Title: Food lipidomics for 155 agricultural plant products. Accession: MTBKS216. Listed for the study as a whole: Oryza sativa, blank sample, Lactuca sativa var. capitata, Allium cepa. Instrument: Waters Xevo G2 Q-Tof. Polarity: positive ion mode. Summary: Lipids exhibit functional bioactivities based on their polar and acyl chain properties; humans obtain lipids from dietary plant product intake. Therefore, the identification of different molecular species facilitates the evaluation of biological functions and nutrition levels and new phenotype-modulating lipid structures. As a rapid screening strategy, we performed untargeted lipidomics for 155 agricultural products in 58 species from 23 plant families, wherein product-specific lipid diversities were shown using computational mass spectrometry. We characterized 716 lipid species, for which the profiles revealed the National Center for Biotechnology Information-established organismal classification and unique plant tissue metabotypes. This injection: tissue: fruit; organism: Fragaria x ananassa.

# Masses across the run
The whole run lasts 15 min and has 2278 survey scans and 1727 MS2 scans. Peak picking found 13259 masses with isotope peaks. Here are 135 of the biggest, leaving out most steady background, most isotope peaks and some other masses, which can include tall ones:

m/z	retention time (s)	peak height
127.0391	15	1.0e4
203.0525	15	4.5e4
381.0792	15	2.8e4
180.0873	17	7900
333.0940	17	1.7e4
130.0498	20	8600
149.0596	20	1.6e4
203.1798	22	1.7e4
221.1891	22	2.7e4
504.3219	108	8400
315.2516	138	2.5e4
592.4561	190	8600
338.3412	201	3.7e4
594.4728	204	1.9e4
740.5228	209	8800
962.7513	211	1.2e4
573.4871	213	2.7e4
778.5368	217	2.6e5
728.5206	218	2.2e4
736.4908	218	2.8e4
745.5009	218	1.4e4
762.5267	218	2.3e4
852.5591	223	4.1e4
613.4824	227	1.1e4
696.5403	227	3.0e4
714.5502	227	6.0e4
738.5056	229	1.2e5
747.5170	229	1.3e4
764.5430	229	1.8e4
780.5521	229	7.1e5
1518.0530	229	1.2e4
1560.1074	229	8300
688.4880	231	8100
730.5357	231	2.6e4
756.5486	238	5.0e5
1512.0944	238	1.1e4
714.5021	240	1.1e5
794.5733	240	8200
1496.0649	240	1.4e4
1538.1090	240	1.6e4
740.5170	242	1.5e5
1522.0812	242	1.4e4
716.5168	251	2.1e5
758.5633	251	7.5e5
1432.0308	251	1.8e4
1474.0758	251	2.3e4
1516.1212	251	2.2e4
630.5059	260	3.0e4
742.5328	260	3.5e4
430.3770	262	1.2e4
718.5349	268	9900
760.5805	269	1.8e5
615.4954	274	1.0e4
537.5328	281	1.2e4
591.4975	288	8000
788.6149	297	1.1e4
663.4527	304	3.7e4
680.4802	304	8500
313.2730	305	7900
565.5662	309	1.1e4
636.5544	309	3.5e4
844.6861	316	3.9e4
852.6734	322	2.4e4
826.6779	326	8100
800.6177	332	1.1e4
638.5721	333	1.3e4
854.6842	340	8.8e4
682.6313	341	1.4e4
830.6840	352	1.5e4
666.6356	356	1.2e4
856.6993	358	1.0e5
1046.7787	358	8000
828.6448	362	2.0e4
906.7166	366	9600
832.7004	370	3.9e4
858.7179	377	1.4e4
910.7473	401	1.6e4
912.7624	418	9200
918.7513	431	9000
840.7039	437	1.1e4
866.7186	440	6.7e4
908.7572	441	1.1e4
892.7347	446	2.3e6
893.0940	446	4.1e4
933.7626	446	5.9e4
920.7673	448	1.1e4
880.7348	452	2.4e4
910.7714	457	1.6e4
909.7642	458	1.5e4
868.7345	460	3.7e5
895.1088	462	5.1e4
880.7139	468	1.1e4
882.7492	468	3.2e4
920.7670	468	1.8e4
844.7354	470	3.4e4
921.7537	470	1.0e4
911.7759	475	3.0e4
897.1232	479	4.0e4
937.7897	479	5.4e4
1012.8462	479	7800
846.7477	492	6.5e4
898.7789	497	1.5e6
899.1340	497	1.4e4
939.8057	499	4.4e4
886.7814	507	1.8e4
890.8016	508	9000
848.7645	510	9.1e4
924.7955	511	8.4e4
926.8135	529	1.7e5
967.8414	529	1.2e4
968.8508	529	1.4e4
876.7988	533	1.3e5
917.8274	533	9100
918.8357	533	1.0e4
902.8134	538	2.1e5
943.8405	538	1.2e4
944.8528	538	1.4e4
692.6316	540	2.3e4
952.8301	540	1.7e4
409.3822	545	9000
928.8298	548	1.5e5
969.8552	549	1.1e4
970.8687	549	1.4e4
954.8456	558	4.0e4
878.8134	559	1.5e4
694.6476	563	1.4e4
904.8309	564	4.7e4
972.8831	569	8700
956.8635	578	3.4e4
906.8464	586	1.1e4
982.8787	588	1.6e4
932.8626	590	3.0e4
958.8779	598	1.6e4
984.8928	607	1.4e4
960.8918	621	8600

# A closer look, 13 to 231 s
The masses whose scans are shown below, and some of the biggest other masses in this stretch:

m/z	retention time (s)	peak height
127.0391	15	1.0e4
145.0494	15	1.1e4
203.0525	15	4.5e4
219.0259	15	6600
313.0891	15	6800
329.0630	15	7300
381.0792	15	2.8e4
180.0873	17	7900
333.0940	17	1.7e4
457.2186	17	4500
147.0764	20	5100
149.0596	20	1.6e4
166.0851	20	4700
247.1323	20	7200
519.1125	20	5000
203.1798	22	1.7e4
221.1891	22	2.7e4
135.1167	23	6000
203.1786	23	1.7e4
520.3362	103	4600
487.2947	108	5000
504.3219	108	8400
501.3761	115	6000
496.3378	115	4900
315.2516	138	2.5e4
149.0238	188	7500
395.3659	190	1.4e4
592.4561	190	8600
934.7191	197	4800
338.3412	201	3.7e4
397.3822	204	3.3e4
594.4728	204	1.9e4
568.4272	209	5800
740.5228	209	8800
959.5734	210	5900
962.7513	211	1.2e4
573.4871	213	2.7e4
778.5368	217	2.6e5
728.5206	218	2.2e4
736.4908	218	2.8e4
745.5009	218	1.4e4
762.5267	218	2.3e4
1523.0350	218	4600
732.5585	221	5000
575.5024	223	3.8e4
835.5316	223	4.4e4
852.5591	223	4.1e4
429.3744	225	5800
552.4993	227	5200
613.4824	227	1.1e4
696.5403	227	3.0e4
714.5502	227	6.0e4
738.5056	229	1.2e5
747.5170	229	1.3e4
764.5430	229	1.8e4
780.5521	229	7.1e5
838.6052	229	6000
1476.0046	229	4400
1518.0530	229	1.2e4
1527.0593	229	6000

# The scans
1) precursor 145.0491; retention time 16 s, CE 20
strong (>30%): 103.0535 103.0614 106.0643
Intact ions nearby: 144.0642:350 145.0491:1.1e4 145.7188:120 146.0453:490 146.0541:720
Ion formula probably C6H9O4+. Some main peaks are unassigned, so the spectrum may be mixed.

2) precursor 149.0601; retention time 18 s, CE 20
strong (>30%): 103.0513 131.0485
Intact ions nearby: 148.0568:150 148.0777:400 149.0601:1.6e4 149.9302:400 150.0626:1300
The ion is C9H9O2+. A better scan would help confirm this.

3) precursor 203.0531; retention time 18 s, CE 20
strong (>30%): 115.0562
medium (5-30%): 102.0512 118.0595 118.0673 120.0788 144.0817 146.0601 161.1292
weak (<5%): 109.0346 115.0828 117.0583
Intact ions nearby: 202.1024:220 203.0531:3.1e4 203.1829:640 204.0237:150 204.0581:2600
Tentative formulas, best first: C12H11OS+ 0.10.

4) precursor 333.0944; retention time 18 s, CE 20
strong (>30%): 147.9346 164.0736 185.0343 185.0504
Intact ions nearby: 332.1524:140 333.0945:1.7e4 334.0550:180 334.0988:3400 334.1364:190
Ion formula probably C17H17O7+. This ion alone may not settle the call. Some main peaks are unassigned, so the spectrum may be mixed.

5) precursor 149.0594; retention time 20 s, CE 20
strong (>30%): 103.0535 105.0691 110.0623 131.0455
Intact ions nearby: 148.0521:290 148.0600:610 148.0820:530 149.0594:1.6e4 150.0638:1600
Likely formula C9H8O2 ([M+H]+, ion C9H9O2+).

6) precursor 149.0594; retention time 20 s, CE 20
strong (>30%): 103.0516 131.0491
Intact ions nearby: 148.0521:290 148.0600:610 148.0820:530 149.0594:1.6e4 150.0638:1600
The ion is C9H9O2+. (p = 1.00).
Structure candidates for C9H8O2 [M+H]+, most likely first:
- Cinnamic acid, O=C(O)C=Cc1ccccc1 0.14
- none of these 0.86
Peak assignments:
- 131.0491 = C9H7O+ (loss of H2O)

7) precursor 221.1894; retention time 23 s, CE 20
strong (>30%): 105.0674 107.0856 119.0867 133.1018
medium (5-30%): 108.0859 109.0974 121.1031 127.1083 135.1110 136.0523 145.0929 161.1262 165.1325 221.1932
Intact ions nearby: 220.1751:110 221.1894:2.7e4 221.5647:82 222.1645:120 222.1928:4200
The ion is C15H25O+. Some main peaks are unassigned, so the spectrum may be mixed.

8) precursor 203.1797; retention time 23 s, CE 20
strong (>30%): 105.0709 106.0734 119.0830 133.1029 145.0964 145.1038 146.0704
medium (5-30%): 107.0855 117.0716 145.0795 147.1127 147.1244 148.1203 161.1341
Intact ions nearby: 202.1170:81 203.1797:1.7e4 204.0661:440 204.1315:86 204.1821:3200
The ion is C15H23+. This ion alone may not settle the call. Some main peaks are unassigned, so the spectrum may be mixed.

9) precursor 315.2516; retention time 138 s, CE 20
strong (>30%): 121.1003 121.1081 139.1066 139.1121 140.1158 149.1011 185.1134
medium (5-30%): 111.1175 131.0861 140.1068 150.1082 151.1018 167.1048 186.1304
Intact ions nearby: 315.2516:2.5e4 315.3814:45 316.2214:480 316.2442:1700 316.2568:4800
The ion is C18H35O4+. Some main peaks are unassigned, so the spectrum may be mixed.

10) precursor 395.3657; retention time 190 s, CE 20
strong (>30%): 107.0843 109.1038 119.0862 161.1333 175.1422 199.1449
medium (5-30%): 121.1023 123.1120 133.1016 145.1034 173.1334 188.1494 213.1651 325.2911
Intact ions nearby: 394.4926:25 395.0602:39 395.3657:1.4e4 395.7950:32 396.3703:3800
Ion formula probably C29H47+. Some main peaks are unassigned, so the spectrum may be mixed.

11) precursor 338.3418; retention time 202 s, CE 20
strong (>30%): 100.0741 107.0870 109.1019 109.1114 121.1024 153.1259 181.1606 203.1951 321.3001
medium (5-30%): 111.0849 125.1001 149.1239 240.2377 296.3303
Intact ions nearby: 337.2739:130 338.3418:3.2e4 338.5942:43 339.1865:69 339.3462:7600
Ion formula probably C22H44NO+.

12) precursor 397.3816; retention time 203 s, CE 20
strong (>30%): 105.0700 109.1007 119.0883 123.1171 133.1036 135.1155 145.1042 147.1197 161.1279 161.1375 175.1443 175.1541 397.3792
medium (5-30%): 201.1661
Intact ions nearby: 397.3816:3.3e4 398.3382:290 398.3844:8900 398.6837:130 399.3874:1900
The ion is C29H49+. May be an in-source fragment. Some main peaks are unassigned, so the spectrum may be mixed.

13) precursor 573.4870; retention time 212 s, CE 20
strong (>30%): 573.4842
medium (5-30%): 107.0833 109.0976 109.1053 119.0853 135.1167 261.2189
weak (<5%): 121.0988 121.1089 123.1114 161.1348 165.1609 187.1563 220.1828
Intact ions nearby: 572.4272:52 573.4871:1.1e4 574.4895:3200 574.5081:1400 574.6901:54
Ion formula probably C37H65O4+. A better scan would help confirm this.

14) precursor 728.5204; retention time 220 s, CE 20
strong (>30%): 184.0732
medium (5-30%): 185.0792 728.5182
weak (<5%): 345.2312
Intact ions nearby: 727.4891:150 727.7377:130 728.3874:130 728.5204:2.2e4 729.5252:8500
Likely formula C40H74NO8P ([M+H]+, ion C40H75NO8P+). (p = 0.80).
Peak assignments:
- 184.0732 = C5H15NO4P+
- 728.5182 = precursor

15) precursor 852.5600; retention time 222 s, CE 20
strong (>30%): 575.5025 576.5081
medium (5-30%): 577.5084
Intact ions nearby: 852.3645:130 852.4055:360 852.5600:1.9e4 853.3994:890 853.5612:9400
Ion formula probably C43H83NO13P+. (p = 0.85).
Peak assignments:
- 575.5025 = C37H67O4+

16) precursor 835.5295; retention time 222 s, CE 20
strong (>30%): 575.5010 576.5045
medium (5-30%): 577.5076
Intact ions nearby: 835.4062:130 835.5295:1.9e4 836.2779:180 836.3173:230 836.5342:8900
A weak lead: PI 34:2, C43H79O13P, [M+H]+. (p = 0.64)

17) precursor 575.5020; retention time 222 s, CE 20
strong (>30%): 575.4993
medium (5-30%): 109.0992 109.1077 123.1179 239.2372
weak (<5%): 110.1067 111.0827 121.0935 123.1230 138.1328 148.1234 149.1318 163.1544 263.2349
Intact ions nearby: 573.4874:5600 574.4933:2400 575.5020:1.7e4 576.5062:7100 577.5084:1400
Comes out with scan 16, which has this ion among its fragments, so it may be a piece formed before the scan. Without that clue: Fragments with one fitting formula: 163.1544 C6H19N4O+, 123.1179 C9H15+.

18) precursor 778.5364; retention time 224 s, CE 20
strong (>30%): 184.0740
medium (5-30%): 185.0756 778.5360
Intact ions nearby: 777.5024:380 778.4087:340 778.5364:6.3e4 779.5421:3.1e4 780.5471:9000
Likely formula C44H76NO8P ([M+H]+, ion C44H77NO8P+). (p = 0.96) Likely class: Glycerophospholipids.

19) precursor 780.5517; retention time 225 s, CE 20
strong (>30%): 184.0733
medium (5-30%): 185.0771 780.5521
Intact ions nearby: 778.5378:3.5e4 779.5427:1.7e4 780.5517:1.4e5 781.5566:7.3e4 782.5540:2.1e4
Likely formula C44H78NO8P ([M+H]+, ion C44H79NO8P+). (p = 1.00). Likely class: Glycerophospholipids.
Peak assignments:
- 184.0733 = C5H15NO4P+
- 780.5521 = precursor

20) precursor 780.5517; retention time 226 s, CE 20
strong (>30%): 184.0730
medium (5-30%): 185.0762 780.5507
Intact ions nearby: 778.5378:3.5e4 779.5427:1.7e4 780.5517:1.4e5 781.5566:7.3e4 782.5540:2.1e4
Likely formula C44H78NO8P ([M+H]+, ion C44H79NO8P+). (p = 0.99). Likely class: Glycerophospholipids.
Peak assignments:
- 184.0730 = C5H15NO4P+
- 780.5507 = precursor

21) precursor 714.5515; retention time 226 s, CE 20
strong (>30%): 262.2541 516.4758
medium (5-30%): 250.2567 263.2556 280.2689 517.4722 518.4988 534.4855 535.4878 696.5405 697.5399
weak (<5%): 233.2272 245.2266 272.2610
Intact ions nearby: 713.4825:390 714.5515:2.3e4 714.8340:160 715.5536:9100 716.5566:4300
A weak lead: HexCer 34:2;O3, C40H75NO9, [M+H]+. (p = 0.52).
Peak assignments:
- 233.2272 = C17H29+
- 245.2266 = C18H29+
- 262.2541 = C18H32N+
- 272.2610 = C16H34NO2+
- 516.4758 = C34H62NO2+
- 517.4722 = C38H61+
- 518.4988 = C34H64NO2+
- 534.4855 = C34H64NO3+
- 696.5405 = C40H74NO8+ (loss of H2O)

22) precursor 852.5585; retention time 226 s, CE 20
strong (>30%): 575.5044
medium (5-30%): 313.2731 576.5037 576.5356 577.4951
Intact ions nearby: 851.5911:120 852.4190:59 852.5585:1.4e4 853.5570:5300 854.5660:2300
Appears at about the same time as scan 16, and together they fit one molecule, C43H79O13P, as [M+H]+ there and [M+NH4]+ here. Level 3: PI 34:2 | C43H79O13P | [M+NH4]+.
Peak assignments:
- 313.2731 = C19H37O3+
- 575.5044 = C37H67O4+
- 576.5356 = C37H70NO3+

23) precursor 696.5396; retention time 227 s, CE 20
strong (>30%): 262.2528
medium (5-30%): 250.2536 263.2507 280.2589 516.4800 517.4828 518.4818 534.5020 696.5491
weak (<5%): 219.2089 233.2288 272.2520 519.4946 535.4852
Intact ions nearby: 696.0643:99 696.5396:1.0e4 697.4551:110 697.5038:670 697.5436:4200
Comes out with scan 21, and together they fit one molecule, C40H75NO9, as [M+H]+ there and [M+H-H2O]+ here. So this ion is probably C40H74NO8+.
Peak assignments:
- 233.2288 = C17H29+
- 250.2536 = C17H32N+
- 262.2528 = C18H32N+
- 516.4800 = C34H62NO2+
- 518.4818 = C30H64NO5+
- 534.5020 = C38H64N+
- 535.4852 = C38H63O+
- 696.5491 = precursor

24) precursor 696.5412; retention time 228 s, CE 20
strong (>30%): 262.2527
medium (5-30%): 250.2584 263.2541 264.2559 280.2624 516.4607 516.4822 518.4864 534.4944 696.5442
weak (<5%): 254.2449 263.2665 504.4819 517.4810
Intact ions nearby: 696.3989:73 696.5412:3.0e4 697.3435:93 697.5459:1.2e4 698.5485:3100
Elutes with scan 21, and together they fit one molecule, C40H75NO9, as [M+H]+ there and [M+H-H2O]+ here. So this ion is probably C40H74NO8+.
Peak assignments:
- 262.2527 = C18H32N+
- 280.2624 = C18H34NO+
- 516.4822 = C34H62NO2+
- 534.4944 = C34H64NO3+
- 696.5442 = precursor

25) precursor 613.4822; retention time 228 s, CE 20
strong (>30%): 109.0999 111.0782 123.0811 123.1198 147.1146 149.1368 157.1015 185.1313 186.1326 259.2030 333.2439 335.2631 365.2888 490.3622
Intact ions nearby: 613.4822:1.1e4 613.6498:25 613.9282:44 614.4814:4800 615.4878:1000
Ion formula probably C39H65O5+.

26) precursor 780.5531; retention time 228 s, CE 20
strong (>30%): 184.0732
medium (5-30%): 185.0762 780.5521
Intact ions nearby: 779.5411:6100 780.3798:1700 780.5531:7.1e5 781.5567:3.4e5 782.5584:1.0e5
Likely formula C44H78NO8P ([M+H]+, ion C44H79NO8P+). (p = 0.99). Likely class: Glycerophospholipids.
Peak assignments:
- 184.0732 = C5H15NO4P+
- 780.5521 = precursor

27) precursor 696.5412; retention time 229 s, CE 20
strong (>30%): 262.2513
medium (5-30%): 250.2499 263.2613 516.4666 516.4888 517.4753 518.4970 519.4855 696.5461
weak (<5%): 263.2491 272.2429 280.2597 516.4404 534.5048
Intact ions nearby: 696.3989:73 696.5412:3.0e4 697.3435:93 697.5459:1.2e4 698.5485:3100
Comes out with scan 21, and the two masses fit one molecule, C40H75NO9, as [M+H]+ there and [M+H-H2O]+ here. Without that clue: C40H73NO8, [M+H]+: HexCer 18:2;O2/16:1 or an isomer (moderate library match). (hexosylceramide).
Peak assignments:
- 262.2513 = C18H32N+
- 518.4970 = C34H64NO2+
- 696.5461 = precursor

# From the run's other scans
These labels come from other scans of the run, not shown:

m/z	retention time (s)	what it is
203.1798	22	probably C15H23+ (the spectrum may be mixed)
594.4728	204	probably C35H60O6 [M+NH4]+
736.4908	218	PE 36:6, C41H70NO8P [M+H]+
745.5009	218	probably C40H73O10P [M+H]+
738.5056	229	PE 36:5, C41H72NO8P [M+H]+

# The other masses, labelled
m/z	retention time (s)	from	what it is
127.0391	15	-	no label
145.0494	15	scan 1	tentatively C6H9O4+ (the spectrum may be mixed)
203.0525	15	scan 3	no label
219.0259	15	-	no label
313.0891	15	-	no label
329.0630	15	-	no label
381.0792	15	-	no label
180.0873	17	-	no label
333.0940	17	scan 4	tentatively C17H17O7+ (the spectrum may be mixed)
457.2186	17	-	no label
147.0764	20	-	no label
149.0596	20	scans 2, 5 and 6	probably C9H8O2 [M+H]+
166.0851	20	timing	probably [M+NH4]+ of the molecule that gives 149.0596 (C9H8O2)
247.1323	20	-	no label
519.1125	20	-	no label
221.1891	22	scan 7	probably C15H25O+ (the spectrum may be mixed)
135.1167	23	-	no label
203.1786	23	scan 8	probably C15H23+ (the spectrum may be mixed)
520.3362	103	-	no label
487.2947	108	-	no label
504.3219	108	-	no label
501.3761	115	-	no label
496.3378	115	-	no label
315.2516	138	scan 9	probably C18H35O4+ (the spectrum may be mixed)
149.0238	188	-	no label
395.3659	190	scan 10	tentatively C29H47+ (the spectrum may be mixed)
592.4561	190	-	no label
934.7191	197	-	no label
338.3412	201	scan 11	tentatively C22H44NO+
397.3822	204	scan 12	probably C29H49+ (the spectrum may be mixed)
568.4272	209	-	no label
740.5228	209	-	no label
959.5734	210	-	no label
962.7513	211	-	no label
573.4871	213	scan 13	tentatively C37H65O4+
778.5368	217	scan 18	probably C44H76NO8P [M+H]+
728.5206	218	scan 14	probably C40H74NO8P [M+H]+
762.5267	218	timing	probably [M+NH4]+ of the molecule that gives 745.5009 (C40H73O10P)
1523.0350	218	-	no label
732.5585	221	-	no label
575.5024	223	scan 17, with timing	probably an in-source fragment of the molecule that gives 852.5591 (PI 34:2)
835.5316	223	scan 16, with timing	probably [M+H]+ of the molecule that gives 852.5591 (PI 34:2)
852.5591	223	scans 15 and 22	PI 34:2, C43H79O13P [M+NH4]+
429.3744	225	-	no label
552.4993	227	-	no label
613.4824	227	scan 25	tentatively C39H65O5+
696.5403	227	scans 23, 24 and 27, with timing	tentatively HexCer 18:2;O2/16:1 or an isomer, C40H73NO8 [M+H]+, though it may just be [M+H-H2O]+ of the molecule that gives 714.5502 (tentatively HexCer 34:2;O3)
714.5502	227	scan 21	tentatively HexCer 34:2;O3, C40H75NO9 [M+H]+
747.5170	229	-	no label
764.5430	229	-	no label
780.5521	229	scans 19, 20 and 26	probably C44H78NO8P [M+H]+
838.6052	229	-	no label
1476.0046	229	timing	probably [2M+H]+ of the molecule that gives 738.5056 (PE 36:5)
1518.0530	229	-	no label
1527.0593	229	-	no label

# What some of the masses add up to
- At 20 s, 2 masses probably come from one molecule, C9H8O2: 149.0596 [M+H]+ and 166.0851 [M+NH4]+.
- At 218 s, 2 masses probably come from one molecule, C40H73O10P: 745.5009 [M+H]+ and 762.5267 [M+NH4]+.
- At 223 s, 3 masses probably come from one molecule, PI 34:2 (C43H79O13P): 852.5591 [M+NH4]+, 835.5316 [M+H]+ and 575.5024 fragment.
- At 229 s, 2 masses probably come from one molecule, PE 36:5 (C41H72NO8P): 738.5056 [M+H]+ and 1476.0046 [2M+H]+.